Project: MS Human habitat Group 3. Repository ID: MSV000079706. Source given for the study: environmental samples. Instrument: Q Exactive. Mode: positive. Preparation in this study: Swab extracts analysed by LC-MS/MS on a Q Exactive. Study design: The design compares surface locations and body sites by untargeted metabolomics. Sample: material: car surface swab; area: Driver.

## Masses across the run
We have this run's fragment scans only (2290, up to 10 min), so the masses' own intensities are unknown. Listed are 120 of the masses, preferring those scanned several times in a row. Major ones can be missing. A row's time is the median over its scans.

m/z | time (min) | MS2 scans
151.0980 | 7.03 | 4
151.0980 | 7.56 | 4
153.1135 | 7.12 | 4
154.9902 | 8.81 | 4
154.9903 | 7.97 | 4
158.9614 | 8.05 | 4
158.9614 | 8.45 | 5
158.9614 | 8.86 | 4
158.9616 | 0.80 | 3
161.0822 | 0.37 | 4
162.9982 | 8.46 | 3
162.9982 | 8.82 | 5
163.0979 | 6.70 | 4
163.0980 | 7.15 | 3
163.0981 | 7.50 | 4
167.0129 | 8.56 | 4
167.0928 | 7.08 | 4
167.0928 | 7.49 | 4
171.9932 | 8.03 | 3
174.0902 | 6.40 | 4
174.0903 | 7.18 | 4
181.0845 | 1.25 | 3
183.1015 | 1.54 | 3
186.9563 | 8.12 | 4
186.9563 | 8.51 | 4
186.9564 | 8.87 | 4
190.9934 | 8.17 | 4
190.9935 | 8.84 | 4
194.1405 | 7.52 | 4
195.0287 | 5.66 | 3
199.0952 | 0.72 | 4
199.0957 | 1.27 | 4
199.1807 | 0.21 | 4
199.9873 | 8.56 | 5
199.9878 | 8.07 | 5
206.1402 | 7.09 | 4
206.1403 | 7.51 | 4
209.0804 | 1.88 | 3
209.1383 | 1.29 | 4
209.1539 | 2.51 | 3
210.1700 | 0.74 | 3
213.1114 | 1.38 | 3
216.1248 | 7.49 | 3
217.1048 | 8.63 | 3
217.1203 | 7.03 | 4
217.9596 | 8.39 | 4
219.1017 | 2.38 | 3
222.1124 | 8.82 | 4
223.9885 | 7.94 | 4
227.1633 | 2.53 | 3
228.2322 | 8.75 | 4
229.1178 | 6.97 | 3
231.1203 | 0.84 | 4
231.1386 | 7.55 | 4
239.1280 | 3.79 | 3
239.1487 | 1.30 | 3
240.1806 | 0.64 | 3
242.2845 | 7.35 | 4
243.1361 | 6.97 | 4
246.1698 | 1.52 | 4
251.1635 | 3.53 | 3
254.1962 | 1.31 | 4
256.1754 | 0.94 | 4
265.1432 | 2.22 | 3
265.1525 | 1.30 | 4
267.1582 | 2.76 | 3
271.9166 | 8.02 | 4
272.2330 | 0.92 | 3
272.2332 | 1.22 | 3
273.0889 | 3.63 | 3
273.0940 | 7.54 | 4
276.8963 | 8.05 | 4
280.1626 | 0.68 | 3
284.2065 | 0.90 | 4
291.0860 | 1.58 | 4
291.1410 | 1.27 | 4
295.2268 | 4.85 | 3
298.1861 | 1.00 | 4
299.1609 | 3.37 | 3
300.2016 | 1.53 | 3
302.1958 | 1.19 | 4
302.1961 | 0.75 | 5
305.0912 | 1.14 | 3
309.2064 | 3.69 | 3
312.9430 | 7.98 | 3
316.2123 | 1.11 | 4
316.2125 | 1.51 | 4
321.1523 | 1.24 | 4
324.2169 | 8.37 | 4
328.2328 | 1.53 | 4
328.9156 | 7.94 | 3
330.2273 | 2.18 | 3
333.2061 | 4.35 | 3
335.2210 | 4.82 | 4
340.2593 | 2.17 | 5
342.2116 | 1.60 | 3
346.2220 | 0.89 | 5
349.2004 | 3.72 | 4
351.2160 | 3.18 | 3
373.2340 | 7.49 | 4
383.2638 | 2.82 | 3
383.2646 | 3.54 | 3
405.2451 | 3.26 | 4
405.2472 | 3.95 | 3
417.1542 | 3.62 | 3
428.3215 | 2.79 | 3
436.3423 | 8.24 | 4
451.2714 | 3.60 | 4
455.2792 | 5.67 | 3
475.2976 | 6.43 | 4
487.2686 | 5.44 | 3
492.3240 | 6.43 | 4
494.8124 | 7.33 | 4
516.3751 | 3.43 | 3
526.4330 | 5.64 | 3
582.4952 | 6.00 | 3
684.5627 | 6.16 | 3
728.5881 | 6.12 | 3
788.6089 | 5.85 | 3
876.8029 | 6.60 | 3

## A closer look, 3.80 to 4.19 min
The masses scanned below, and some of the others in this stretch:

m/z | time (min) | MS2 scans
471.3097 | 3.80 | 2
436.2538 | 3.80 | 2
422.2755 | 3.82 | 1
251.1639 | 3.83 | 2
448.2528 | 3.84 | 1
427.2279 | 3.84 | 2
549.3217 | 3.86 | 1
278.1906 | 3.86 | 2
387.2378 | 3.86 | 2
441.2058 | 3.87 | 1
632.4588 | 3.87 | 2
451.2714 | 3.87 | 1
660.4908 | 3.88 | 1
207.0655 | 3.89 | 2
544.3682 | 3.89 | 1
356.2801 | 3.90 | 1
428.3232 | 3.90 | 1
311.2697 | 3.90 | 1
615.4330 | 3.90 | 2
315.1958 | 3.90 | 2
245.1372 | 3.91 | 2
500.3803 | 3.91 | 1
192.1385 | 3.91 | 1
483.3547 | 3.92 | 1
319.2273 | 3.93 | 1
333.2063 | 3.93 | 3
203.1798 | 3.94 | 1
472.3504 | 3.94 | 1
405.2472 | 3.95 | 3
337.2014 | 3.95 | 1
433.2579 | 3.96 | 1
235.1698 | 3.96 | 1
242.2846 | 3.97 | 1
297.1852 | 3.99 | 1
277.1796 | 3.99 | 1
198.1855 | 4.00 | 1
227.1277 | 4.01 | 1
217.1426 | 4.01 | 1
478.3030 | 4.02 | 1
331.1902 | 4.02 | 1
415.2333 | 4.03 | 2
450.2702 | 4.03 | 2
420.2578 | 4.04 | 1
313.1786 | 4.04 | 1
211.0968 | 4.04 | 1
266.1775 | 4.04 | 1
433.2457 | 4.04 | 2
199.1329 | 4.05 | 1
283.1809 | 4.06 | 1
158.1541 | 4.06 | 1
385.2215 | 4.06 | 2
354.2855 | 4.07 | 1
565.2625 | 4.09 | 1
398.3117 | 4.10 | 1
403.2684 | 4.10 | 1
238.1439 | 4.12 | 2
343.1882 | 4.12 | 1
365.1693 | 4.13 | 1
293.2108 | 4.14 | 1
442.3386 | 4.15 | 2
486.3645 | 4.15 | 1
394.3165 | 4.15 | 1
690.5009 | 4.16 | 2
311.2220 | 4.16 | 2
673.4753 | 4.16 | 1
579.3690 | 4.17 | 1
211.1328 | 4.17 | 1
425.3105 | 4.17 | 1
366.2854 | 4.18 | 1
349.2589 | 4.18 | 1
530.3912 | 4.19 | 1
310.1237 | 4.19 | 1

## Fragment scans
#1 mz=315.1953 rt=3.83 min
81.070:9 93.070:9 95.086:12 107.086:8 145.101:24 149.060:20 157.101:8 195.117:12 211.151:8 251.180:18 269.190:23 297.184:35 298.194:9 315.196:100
Ion formula C20H27O3+; adduct and structure open. (p = 1.00). Likely class: Prenol lipids.
Peak assignments: m/z 81.070 C6H9+; m/z 93.070 C7H9+; m/z 95.086 C7H11+; m/z 107.086 C8H11+; m/z 145.101 C11H13+; m/z 149.060 C9H9O2+; m/z 157.101 C12H13+; m/z 195.117 C15H15+; m/z 251.180 C19H23+; m/z 269.190 C19H25O+; m/z 297.184 C20H25O2+; m/z 298.194 C20H26O2+•; m/z 315.196 precursor

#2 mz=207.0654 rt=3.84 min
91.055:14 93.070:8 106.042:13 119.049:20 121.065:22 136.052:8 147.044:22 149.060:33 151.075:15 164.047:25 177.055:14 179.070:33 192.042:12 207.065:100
Ion formula C11H11O4+; adduct and structure open. (p = 1.00).
Peak assignments: m/z 91.055 C7H7+; m/z 93.070 C7H9+; m/z 106.042 C7H6O+•; m/z 119.049 C8H7O+; m/z 121.065 C8H9O+; m/z 136.052 C8H8O2+•; m/z 147.044 C9H7O2+; m/z 149.060 C9H9O2+; m/z 151.075 C9H11O2+; m/z 164.047 C9H8O3+•; m/z 177.055 C10H9O3+; m/z 179.070 C10H11O3+; m/z 192.042 C10H8O4+•; m/z 207.065 precursor

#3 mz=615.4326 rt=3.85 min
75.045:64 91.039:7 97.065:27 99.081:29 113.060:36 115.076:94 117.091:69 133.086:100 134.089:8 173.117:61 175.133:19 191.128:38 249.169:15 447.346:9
C30H63O12+; most likely C30H62O12 as [M+H]+. No structure assigned. (p = 0.86).
Peak assignments: m/z 75.045 C3H7O2+; m/z 91.039 C3H7O3+; m/z 97.065 C6H9O+; m/z 99.081 C6H11O+; m/z 113.060 C6H9O2+; m/z 115.076 C6H11O2+; m/z 117.091 C6H13O2+; m/z 173.117 C9H17O3+; m/z 175.133 C9H19O3+; m/z 191.128 C9H19O4+; m/z 249.169 C12H25O5+
Ranked candidates for C30H62O12 [M+H]+: 0.07 CC(O)COC(C)COC(C)COCC(COCC(C)OCC(C)OCC(C)O)OCC(C)OCC(C)OCC(C)O; 0.05 CC(CO)OCC(C)OCC(C)OCC(C)OCC(C)OCC(C)OCC(C)OCC(C)OCC(C)OCC(O)CO (in silico); 0.04 COCCOCC(O)COC(C)COC(C)COC(C)COC(C)COC(C)COC(C)COC(C)COC(C)CO; 0.03 CC(O)COC(C)COC(C)COC(COCC(C)OCC(C)OC(C)CO)COCC(C)OCC(C)OC(C)CO; 0.81 other

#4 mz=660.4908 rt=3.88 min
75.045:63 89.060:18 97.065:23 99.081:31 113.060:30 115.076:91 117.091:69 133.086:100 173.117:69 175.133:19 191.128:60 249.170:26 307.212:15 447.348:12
C32H70NO12+; most likely C32H66O12 as [M+NH4]+. No structure assigned. (p = 0.89).
Peak assignments: m/z 75.045 C3H7O2+; m/z 89.060 C4H9O2+; m/z 97.065 C6H9O+; m/z 99.081 C6H11O+; m/z 113.060 C6H9O2+; m/z 115.076 C6H11O2+; m/z 117.091 C6H13O2+; m/z 173.117 C9H17O3+; m/z 175.133 C9H19O3+; m/z 191.128 C9H19O4+; m/z 249.170 C12H25O5+; m/z 307.212 C15H31O6+

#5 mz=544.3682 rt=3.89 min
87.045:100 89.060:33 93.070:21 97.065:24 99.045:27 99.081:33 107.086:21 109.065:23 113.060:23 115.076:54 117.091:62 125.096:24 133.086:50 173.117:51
By mass alone: 173.117 C9H17O3+, 125.096 C8H13O+, 117.091 C6H13O2+, 115.076 C6H11O2+, 113.060 C6H9O2+, 109.065 C7H9O+, 107.086 C8H11+, 99.081 C6H11O+, 99.045 C5H7O2+, 97.065 C6H9O+, 93.070 C7H9+, 89.060 C4H9O2+, 87.045 C4H7O2+. Possible markers: 89.060 (polyethylene glycol unit). Tentative formulas, best first: C25H54NO11+ 0.33.

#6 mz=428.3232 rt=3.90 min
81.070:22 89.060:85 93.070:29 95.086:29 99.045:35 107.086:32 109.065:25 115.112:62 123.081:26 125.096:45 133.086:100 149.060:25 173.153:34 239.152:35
C20H46NO8+; most likely C20H42O8 as [M+NH4]+. No structure assigned. (p = 0.95).
Peak assignments: m/z 81.070 C6H9+; m/z 89.060 C4H9O2+; m/z 93.070 C7H9+; m/z 95.086 C7H11+; m/z 99.045 C5H7O2+; m/z 107.086 C8H11+; m/z 109.065 C7H9O+; m/z 115.112 C7H15O+; m/z 123.081 C8H11O+; m/z 125.096 C8H13O+; m/z 149.060 C9H9O2+; m/z 173.153 C10H21O2+

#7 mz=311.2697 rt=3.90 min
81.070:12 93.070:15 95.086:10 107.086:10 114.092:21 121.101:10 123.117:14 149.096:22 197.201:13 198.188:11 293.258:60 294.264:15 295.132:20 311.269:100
Ion formula C18H35N2O2+; adduct and structure open. A better scan would help confirm this. (p = 0.91).
Peak assignments: m/z 81.070 C6H9+; m/z 93.070 C7H9+; m/z 95.086 C7H11+; m/z 107.086 C8H11+; m/z 114.092 C6H12NO+; m/z 121.101 C9H13+; m/z 123.117 C9H15+; m/z 149.096 C10H13O+; m/z 197.201 C12H25N2+; m/z 293.258 C18H33N2O+; m/z 311.269 precursor
Ranked candidates for C18H34N2O2 [M+H]+: 0.35 1,8-diazacycloicosane-2,9-dione, O=C1CCCCCCCCCCCNC(=O)CCCCCN1; 0.65 other

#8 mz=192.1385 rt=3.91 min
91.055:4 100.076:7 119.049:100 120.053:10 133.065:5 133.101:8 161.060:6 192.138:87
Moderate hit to DEET, CCN(CC)C(=O)c1cccc(C)c1; C12H17NO as [M+H]+. The formula is firmer than the structure.
Peak assignments: m/z 91.055 C7H7+; m/z 100.076 C5H10NO+; m/z 119.049 C8H7O+; m/z 192.138 precursor

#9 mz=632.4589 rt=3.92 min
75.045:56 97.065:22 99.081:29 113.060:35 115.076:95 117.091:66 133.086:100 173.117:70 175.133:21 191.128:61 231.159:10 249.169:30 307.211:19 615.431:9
Elutes with scan 3, and the two masses fit one molecule, C30H62O12, as [M+H]+ there and [M+NH4]+ here. Tentatively CC(O)COC(C)COC(C)COC(COCC(C)OCC(C)OC(C)CO)COCC(C)OCC(C)OC(C)CO or a related isomer (C30H62O12, [M+NH4]+). (p = 0.51).
Peak assignments: m/z 75.045 C3H7O2+; m/z 97.065 C6H9O+; m/z 99.081 C6H11O+; m/z 113.060 C6H9O2+; m/z 115.076 C6H11O2+; m/z 117.091 C6H13O2+; m/z 173.117 C9H17O3+; m/z 175.133 C9H19O3+; m/z 191.128 C9H19O4+; m/z 231.159 C12H23O4+; m/z 249.169 C12H25O5+; m/z 307.211 C15H31O6+; m/z 615.431 C30H63O12+

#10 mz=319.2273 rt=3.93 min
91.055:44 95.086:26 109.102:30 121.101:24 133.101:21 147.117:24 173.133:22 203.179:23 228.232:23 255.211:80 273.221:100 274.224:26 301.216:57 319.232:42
Ion formula C20H31O3+; adduct and structure open. (p = 1.00).
Peak assignments: m/z 91.055 C7H7+; m/z 95.086 C7H11+; m/z 109.102 C8H13+; m/z 121.101 C9H13+; m/z 147.117 C11H15+; m/z 173.133 C13H17+; m/z 203.179 C15H23+; m/z 255.211 C19H27+; m/z 273.221 C19H29O+; m/z 301.216 C20H29O2+

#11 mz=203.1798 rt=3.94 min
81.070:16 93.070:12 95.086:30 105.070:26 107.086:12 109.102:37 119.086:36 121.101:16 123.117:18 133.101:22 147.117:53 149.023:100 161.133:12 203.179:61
Ion formula C15H23+; adduct and structure open. (p = 0.99).
Peak assignments: m/z 81.070 C6H9+; m/z 93.070 C7H9+; m/z 95.086 C7H11+; m/z 105.070 C8H9+; m/z 107.086 C8H11+; m/z 109.102 C8H13+; m/z 119.086 C9H11+; m/z 121.101 C9H13+; m/z 123.117 C9H15+; m/z 147.117 C11H15+; m/z 161.133 C12H17+; m/z 203.179 precursor

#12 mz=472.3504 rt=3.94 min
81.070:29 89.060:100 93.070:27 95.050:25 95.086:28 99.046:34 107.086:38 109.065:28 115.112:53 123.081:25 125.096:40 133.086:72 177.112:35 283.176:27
C22H50NO9+; most likely C22H46O9 as [M+NH4]+. No structure assigned. (p = 0.78).
Peak assignments: m/z 81.070 C6H9+; m/z 89.060 C4H9O2+; m/z 93.070 C7H9+; m/z 95.050 C6H7O+; m/z 95.086 C7H11+; m/z 107.086 C8H11+; m/z 109.065 C7H9O+; m/z 115.112 C7H15O+; m/z 123.081 C8H11O+; m/z 125.096 C8H13O+; m/z 177.112 C8H17O4+; m/z 283.176 C12H27O7+
Ranked candidates for C22H46O9 [M+NH4]+: 0.17 CCCCCCOCCOCCOCCOCCOCCOCCOCCOCCO; 0.08 CCC(C)CCOCCOCCOCCOCCOCCOCCOCCOCCO; 0.75 other

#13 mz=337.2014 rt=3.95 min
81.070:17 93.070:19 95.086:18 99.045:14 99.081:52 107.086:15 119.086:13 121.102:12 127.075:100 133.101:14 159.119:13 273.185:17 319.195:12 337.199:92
C19H29O5+; most likely C19H28O5 as [M+H]+. No structure assigned. (p = 0.77).
Peak assignments: m/z 81.070 C6H9+; m/z 93.070 C7H9+; m/z 95.086 C7H11+; m/z 99.045 C5H7O2+; m/z 99.081 C6H11O+; m/z 107.086 C8H11+; m/z 119.086 C9H11+; m/z 121.102 C9H13+; m/z 127.075 C7H11O2+; m/z 273.185 C18H25O2+; m/z 337.199 precursor

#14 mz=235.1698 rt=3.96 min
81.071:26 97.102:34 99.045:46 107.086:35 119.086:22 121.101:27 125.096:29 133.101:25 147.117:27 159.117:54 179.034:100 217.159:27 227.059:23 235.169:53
Ion formula C15H23O2+; adduct and structure open. (p = 1.00).
Peak assignments: m/z 81.071 C6H9+; m/z 97.102 C7H13+; m/z 99.045 C5H7O2+; m/z 107.086 C8H11+; m/z 119.086 C9H11+; m/z 121.101 C9H13+; m/z 125.096 C8H13O+; m/z 147.117 C11H15+; m/z 159.117 C12H15+; m/z 217.159 C15H21O+; m/z 235.169 precursor

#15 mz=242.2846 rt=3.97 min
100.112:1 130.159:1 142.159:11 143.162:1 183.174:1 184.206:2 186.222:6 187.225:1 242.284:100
[M]+ of C16H36N: Tetrabutylammonium, CCCC[N+](CCCC)(CCCC)CCCC. (p = 0.97).
Peak assignments: m/z 100.112 C6H14N+; m/z 130.159 C8H20N+; m/z 142.159 C9H20N+; m/z 184.206 C12H26N+; m/z 186.222 C12H28N+; m/z 242.284 precursor
Ranked candidates for C16H36N [M]+: 0.97 Tetrabutylammonium, CCCC[N+](CCCC)(CCCC)CCCC; 0.03 other

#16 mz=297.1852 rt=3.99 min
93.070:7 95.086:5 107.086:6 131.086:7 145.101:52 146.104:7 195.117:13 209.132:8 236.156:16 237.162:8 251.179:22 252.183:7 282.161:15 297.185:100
Ion formula C20H25O2+; adduct and structure open. (p = 1.00). Likely class: Prenol lipids.
Peak assignments: m/z 93.070 C7H9+; m/z 95.086 C7H11+; m/z 107.086 C8H11+; m/z 131.086 C10H11+; m/z 145.101 C11H13+; m/z 195.117 C15H15+; m/z 209.132 C16H17+; m/z 236.156 C18H20+•; m/z 251.179 C19H23+; m/z 282.161 C19H22O2+•; m/z 297.185 precursor

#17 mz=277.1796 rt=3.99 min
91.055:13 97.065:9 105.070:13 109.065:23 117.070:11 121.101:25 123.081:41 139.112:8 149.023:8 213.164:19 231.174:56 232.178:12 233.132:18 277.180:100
[M+H]+ of C17H24O3; best candidate, uncertain: 13-Keto-8(14)-Podocarpen-18-oic acid, CC1(C(=O)O)CCCC2(C)C3CCC(=O)C=C3CCC12. (p = 0.60).
Peak assignments: m/z 91.055 C7H7+; m/z 97.065 C6H9O+; m/z 105.070 C8H9+; m/z 109.065 C7H9O+; m/z 117.070 C9H9+; m/z 121.101 C9H13+; m/z 123.081 C8H11O+; m/z 139.112 C9H15O+; m/z 149.023 C8H5O3+; m/z 213.164 C16H21+; m/z 231.174 C16H23O+; m/z 277.180 precursor
Ranked candidates for C17H24O3 [M+H]+: 0.60 13-Keto-8(14)-Podocarpen-18-oic acid, CC1(C(=O)O)CCCC2(C)C3CCC(=O)C=C3CCC12; 0.40 other

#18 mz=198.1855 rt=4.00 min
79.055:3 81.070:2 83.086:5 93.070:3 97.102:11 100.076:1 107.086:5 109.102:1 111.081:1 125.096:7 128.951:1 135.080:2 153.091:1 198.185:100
Ion formula C12H24NO+; adduct and structure open. (p = 0.99).
Peak assignments: m/z 79.055 C6H7+; m/z 81.070 C6H9+; m/z 83.086 C6H11+; m/z 93.070 C7H9+; m/z 97.102 C7H13+; m/z 100.076 C5H10NO+; m/z 107.086 C8H11+; m/z 109.102 C8H13+; m/z 111.081 C7H11O+; m/z 125.096 C8H13O+; m/z 198.185 precursor

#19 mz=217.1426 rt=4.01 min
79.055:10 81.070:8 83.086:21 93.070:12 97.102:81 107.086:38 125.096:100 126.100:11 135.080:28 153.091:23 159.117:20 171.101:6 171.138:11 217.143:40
Ion formula C11H21O4+; adduct and structure open. (p = 1.00).
Peak assignments: m/z 79.055 C6H7+; m/z 81.070 C6H9+; m/z 83.086 C6H11+; m/z 93.070 C7H9+; m/z 97.102 C7H13+; m/z 107.086 C8H11+; m/z 125.096 C8H13O+; m/z 135.080 C9H11O+; m/z 153.091 C9H13O2+; m/z 171.101 C9H15O3+; m/z 171.138 C10H19O2+; m/z 217.143 precursor

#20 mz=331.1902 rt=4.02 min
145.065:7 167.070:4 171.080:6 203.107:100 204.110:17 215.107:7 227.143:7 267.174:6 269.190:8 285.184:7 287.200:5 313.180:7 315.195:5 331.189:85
[M+H]+ of C20H26O4; best candidate, uncertain: 15-Hydroxy-7-oxodehydroabietic acid, CC(C)(O)c1ccc2c(c1)C(=O)CC1C(C)(C(=O)O)CCCC21C. (p = 0.60). Likely class: Prenol lipids.
Peak assignments: m/z 145.065 C10H9O+; m/z 167.070 C9H11O3+; m/z 171.080 C12H11O+; m/z 203.107 C13H15O2+; m/z 215.107 C14H15O2+; m/z 227.143 C16H19O+; m/z 267.174 C19H23O+; m/z 269.190 C19H25O+; m/z 285.184 C19H25O2+; m/z 287.200 C19H27O2+; m/z 313.180 C20H25O3+; m/z 331.189 precursor
Ranked candidates for C20H26O4 [M+H]+: 0.60 15-Hydroxy-7-oxodehydroabietic acid, CC(C)(O)c1ccc2c(c1)C(=O)CC1C(C)(C(=O)O)CCCC21C; 0.40 other

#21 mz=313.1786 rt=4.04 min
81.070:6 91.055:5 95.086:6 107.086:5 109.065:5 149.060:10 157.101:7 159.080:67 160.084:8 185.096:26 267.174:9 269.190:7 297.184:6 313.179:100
Elutes with scan 20, and the two masses fit one molecule, C20H26O4, as [M+H]+ there and [M+H-H2O]+ here. The ion is then C20H25O3+.
Peak assignments: m/z 81.070 C6H9+; m/z 91.055 C7H7+; m/z 95.086 C7H11+; m/z 107.086 C8H11+; m/z 109.065 C7H9O+; m/z 149.060 C9H9O2+; m/z 157.101 C12H13+; m/z 159.080 C11H11O+; m/z 185.096 C13H13O+; m/z 267.174 C19H23O+; m/z 269.190 C19H25O+; m/z 313.179 precursor
Ranked candidates: 0.11 Cc1c2c(cc3occc13)C1(C)CCCC(C)(C(=O)O)C1CC2 as [M+H]+; 0.03 C=C(CO)c1ccc2c(c1)C(O)CC1C(C)(C(=O)O)CCCC21C as [M+H-H2O]+; 0.86 other

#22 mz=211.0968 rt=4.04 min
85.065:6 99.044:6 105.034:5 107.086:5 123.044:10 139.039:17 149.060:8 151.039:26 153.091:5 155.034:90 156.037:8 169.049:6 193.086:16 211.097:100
Tentative: phlorisovalerophenone (C11H14O4, [M+H]+), CC(C)CC(=O)c1c(O)cc(O)cc1O, or a close isomer.
Peak assignments: m/z 123.044 C7H7O2+; m/z 139.039 C7H7O3+; m/z 151.039 C8H7O3+; m/z 155.034 C7H7O4+; m/z 169.049 C8H9O4+; m/z 193.086 C11H13O3+; m/z 211.097 precursor

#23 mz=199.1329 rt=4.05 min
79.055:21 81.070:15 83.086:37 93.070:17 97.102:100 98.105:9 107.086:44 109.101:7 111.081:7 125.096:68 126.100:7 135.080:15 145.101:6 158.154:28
Ion formula C11H19O3+; adduct and structure open. (p = 1.00).
Peak assignments: m/z 79.055 C6H7+; m/z 81.070 C6H9+; m/z 83.086 C6H11+; m/z 93.070 C7H9+; m/z 97.102 C7H13+; m/z 107.086 C8H11+; m/z 109.101 C8H13+; m/z 111.081 C7H11O+; m/z 125.096 C8H13O+; m/z 135.080 C9H11O+; m/z 145.101 C11H13+

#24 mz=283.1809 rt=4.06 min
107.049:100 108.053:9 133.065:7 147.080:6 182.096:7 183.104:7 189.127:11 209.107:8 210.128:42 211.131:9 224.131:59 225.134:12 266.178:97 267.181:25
Tentative formulas, best first: C18H23N2O+ 0.84. The first would be C18H22N2O as [M+H]+. If C18H23N2O+: peaks explained: 210.128 C15H16N+, 209.107 C14H13N2+, 189.127 C13H17O+, 182.096 C13H12N+, 147.080 C10H11O+, 133.065 C9H9O+, 107.049 C7H7O+.

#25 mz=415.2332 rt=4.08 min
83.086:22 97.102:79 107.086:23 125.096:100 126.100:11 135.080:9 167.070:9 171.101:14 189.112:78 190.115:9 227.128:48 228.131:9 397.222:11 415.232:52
Ion formula C21H35O8+; adduct and structure open. (p = 0.94).
Peak assignments: m/z 83.086 C6H11+; m/z 97.102 C7H13+; m/z 107.086 C8H11+; m/z 125.096 C8H13O+; m/z 135.080 C9H11O+; m/z 167.070 C9H11O3+; m/z 171.101 C9H15O3+; m/z 189.112 C9H17O4+; m/z 227.128 C12H19O4+; m/z 397.222 C21H33O7+; m/z 415.232 precursor

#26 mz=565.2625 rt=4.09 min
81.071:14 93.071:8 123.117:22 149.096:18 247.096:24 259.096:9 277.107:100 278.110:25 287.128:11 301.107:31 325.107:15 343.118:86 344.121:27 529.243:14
Ion formula probably C29H41O11+. (p = 0.73).
Peak assignments: m/z 81.071 C6H9+; m/z 93.071 C7H9+; m/z 123.117 C9H15+; m/z 149.096 C10H13O+; m/z 247.096 C14H15O4+; m/z 259.096 C15H15O4+; m/z 277.107 C15H17O5+; m/z 287.128 C17H19O4+; m/z 301.107 C17H17O5+; m/z 343.118 C19H19O6+; m/z 529.243 C29H37O9+
Ranked candidates for C29H40O11 [M+H]+: 0.15 CCC(C)C(=O)OC1C(=O)OC2C(OC(=O)C(C)CC)C3C(C)=CC(=O)C(O)C3C3C(O)C(O)C4(C)OCC23C14; 0.04 CC(C)Cc1cc(=O)c2c(O)cc(O)c(C3OC(CO)C(O)C(O)C3OC(=O)C3CCC(C(C)(C)O)CC3)c2o1 (in silico); 0.81 other

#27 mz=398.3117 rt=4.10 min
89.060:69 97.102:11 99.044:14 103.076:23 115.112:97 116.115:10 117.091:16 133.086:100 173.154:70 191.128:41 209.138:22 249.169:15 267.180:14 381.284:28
C19H44NO7+; most likely C19H40O7 as [M+NH4]+. No structure assigned. (p = 0.98).
Peak assignments: m/z 89.060 C4H9O2+; m/z 97.102 C7H13+; m/z 99.044 C5H7O2+; m/z 103.076 C5H11O2+; m/z 115.112 C7H15O+; m/z 117.091 C6H13O2+; m/z 173.154 C10H21O2+; m/z 191.128 C9H19O4+; m/z 209.138 C9H21O5+; m/z 267.180 C12H27O6+; m/z 381.284 C19H41O7+
Ranked candidates for C19H40O7 [M+NH4]+: 0.12 CCCCOCC(C)OCC(C)OCC(C)OCCOCCOCCO (in silico); 0.88 other

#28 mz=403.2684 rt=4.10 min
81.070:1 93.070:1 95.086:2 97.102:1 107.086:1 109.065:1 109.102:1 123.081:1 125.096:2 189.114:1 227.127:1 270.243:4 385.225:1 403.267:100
Elutes with scan 27, and the two masses fit one molecule, C19H40O7, as [M+NH4]+ there and [M+Na]+ here. That would make the ion C19H40NaO7+.
Peak assignments: m/z 81.070 C6H9+; m/z 93.070 C7H9+; m/z 95.086 C7H11+; m/z 97.102 C7H13+; m/z 107.086 C8H11+; m/z 109.065 C7H9O+; m/z 109.102 C8H13+; m/z 123.081 C8H11O+; m/z 125.096 C8H13O+; m/z 403.267 precursor

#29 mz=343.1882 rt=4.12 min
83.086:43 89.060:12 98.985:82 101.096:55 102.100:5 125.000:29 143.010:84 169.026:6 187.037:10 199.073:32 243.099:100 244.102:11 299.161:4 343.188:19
[M+H]+ of C14H31O7P; best candidate, uncertain: bis(2-butoxyethyl) 2-hydroxyethyl phosphate, CCCCOCCOP(=O)(OCCO)OCCOCCCC. (p = 0.63). Likely class: Organic phosphoric acids and derivatives.
Peak assignments: m/z 83.086 C6H11+; m/z 89.060 C4H9O2+; m/z 98.985 H4O4P+; m/z 101.096 C6H13O+; m/z 125.000 C2H6O4P+; m/z 143.010 C2H8O5P+; m/z 169.026 C4H10O5P+; m/z 187.037 C4H12O6P+; m/z 199.073 C6H16O5P+; m/z 243.099 C8H20O6P+; m/z 299.161 C12H28O6P+; m/z 343.188 precursor
Ranked candidates for C14H31O7P [M+H]+: 0.63 bis(2-butoxyethyl) 2-hydroxyethyl phosphate, CCCCOCCOP(=O)(OCCO)OCCOCCCC; 0.05 CCCCOCCOCCOP(=O)(O)OCCOCCCC (in silico); 0.32 other

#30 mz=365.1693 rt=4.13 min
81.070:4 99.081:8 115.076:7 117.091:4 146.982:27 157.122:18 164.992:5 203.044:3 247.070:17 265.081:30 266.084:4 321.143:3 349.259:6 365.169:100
Appears at about the same time as scan 29, and the two masses fit one molecule, C14H31O7P, as [M+H]+ there and [M+Na]+ here. That would make the ion C14H31NaO7P+.
Peak assignments: m/z 81.070 C6H9+; m/z 99.081 C6H11O+; m/z 115.076 C6H11O2+; m/z 117.091 C6H13O2+; m/z 146.982 C2H5NaO4P+; m/z 157.122 C9H17O2+; m/z 164.992 C2H7NaO5P+; m/z 203.044 C6H13NaO4P+; m/z 247.070 C8H17NaO5P+; m/z 265.081 C8H19NaO6P+; m/z 321.143 C12H27NaO6P+; m/z 365.169 precursor
Ranked candidates for C14H31O7P [M+Na]+: 0.49 bis(2-butoxyethyl) 2-hydroxyethyl phosphate, CCCCOCCOP(=O)(OCCO)OCCOCCCC; 0.51 other

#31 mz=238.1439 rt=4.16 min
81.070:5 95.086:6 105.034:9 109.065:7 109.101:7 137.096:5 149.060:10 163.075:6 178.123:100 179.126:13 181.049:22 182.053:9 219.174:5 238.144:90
Ion formula C13H20NO3+; adduct and structure open. A better scan would help confirm this. (p = 0.98).
Peak assignments: m/z 81.070 C6H9+; m/z 95.086 C7H11+; m/z 105.034 C7H5O+; m/z 109.065 C7H9O+; m/z 109.101 C8H13+; m/z 137.096 C9H13O+; m/z 149.060 C9H9O2+; m/z 163.075 C10H11O2+; m/z 178.123 C11H16NO+; m/z 238.144 precursor

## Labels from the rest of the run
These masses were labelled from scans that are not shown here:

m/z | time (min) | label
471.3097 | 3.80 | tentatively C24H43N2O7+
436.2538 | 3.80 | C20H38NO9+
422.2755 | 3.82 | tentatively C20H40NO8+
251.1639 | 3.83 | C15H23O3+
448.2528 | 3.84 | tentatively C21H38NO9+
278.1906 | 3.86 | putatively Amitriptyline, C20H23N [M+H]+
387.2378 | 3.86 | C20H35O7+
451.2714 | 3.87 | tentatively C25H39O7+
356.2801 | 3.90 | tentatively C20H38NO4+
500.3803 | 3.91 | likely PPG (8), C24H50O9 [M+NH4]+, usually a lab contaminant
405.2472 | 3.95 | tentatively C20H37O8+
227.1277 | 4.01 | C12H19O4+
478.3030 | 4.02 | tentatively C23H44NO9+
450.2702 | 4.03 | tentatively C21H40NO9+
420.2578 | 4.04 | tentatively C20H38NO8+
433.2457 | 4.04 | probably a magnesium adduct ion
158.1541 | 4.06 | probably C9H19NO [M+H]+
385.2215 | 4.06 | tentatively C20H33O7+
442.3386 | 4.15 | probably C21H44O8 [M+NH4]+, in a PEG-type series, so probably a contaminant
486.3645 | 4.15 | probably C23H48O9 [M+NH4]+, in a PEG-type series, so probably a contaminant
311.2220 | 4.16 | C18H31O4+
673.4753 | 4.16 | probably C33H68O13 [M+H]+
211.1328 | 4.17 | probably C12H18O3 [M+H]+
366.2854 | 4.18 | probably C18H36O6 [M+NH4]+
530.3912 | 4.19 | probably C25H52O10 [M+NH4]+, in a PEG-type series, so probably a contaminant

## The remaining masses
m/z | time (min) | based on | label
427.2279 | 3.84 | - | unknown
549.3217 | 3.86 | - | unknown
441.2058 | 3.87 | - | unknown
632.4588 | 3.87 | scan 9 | tentatively CC(O)COC(C)COC(C)COC(COCC(C)OCC(C)OC(C)CO)COCC(C)OCC(C)OC(C)CO or an isomer, C30H62O12 [M+NH4]+, usually a lab contaminant
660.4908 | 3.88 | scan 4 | probably C32H66O12 [M+NH4]+
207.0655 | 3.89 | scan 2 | C11H11O4+
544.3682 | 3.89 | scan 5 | unknown
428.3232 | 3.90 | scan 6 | probably C20H42O8 [M+NH4]+
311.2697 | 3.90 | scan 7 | probably C18H35N2O2+
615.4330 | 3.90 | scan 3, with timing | probably [M+H]+ of the molecule that gives 632.4588 (C30H62O12), usually a lab contaminant
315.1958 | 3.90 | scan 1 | C20H27O3+
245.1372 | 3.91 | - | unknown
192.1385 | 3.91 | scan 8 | tentatively DEET or an isomer, C12H17NO [M+H]+
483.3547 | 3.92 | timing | probably [M+H]+ of the molecule that gives 500.3803 (likely PPG (8)), usually a lab contaminant
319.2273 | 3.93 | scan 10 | C20H31O3+
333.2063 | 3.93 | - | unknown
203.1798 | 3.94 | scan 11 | C15H23+
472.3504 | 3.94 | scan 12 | probably C22H46O9 [M+NH4]+
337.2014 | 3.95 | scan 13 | probably C19H28O5 [M+H]+
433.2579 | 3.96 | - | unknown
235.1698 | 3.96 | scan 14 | C15H23O2+
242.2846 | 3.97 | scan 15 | Tetrabutylammonium, C16H36N [M]+, usually a lab contaminant
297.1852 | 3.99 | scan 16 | C20H25O2+
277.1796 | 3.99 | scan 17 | tentatively 13-Keto-8(14)-Podocarpen-18-oic acid, C17H24O3 [M+H]+
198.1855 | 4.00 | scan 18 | C12H24NO+
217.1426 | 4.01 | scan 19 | C11H21O4+
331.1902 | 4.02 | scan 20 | tentatively 15-Hydroxy-7-oxodehydroabietic acid, C20H26O4 [M+H]+
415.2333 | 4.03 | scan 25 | C21H35O8+
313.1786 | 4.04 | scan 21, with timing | probably [M+H-H2O]+ of the molecule that gives 331.1902 (tentatively 15-Hydroxy-7-oxodehydroabietic acid)
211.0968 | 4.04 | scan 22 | tentatively phlorisovalerophenone or an isomer, C11H14O4 [M+H]+
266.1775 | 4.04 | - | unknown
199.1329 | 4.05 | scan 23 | C11H19O3+
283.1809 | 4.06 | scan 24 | unknown
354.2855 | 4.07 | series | probably an ethoxylated polymer, in a series with steps of C2H4O
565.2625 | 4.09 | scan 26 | tentatively C29H41O11+
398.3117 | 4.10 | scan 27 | probably C19H40O7 [M+NH4]+, in a PEG-type series, so probably a contaminant
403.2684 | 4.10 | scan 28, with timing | probably [M+Na]+ of the molecule that gives 398.3117 (C19H40O7), in a PEG-type series, so probably a contaminant
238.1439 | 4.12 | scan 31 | probably C13H20NO3+
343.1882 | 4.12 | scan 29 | tentatively bis(2-butoxyethyl) 2-hydroxyethyl phosphate, C14H31O7P [M+H]+, usually a lab contaminant
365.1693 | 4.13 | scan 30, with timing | probably [M+Na]+ of the molecule that gives 343.1882 (tentatively bis(2-butoxyethyl) 2-hydroxyethyl phosphate), usually a lab contaminant
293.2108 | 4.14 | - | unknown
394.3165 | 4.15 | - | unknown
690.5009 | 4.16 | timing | probably [M+NH4]+ of the molecule that gives 673.4753 (C33H68O13)
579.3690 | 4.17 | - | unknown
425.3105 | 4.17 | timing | probably [M+H]+ of the molecule that gives 442.3386 (C21H44O8), in a PEG-type series, so probably a contaminant
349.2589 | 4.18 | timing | probably [M+H]+ of the molecule that gives 366.2854 (C18H36O6)
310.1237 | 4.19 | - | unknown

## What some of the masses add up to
- At 3.87 min, 2 masses probably come from one molecule, tentatively CC(O)COC(C)COC(C)COC(COCC(C)OCC(C)OC(C)CO)COCC(C)OCC(C)OC(C)CO or an isomer (C30H62O12), usually a lab contaminant: 632.4588 [M+NH4]+ and 615.4330 [M+H]+.
- At 3.91 min, 2 masses probably come from one molecule, likely PPG (8) (C24H50O9), usually a lab contaminant: 500.3803 [M+NH4]+ and 483.3547 [M+H]+.
- At 4.02 min, 2 masses probably come from one molecule, tentatively 15-Hydroxy-7-oxodehydroabietic acid (C20H26O4): 331.1902 [M+H]+ and 313.1786 [M+H-H2O]+.
- At 4.10 min, 2 masses probably come from one molecule, C19H40O7, in a PEG-type series, so probably a contaminant: 398.3117 [M+NH4]+ and 403.2684 [M+Na]+.
- At 4.12 min, 2 masses probably come from one molecule, tentatively bis(2-butoxyethyl) 2-hydroxyethyl phosphate (C14H31O7P), usually a lab contaminant: 343.1882 [M+H]+ and 365.1693 [M+Na]+.
- At 4.15 min, 2 masses probably come from one molecule, C21H44O8, in a PEG-type series, so probably a contaminant: 442.3386 [M+NH4]+ and 425.3105 [M+H]+.
- At 4.16 min, 2 masses probably come from one molecule, C33H68O13: 673.4753 [M+H]+ and 690.5009 [M+NH4]+.
- At 4.18 min, 2 masses probably come from one molecule, C18H36O6: 366.2854 [M+NH4]+ and 349.2589 [M+H]+.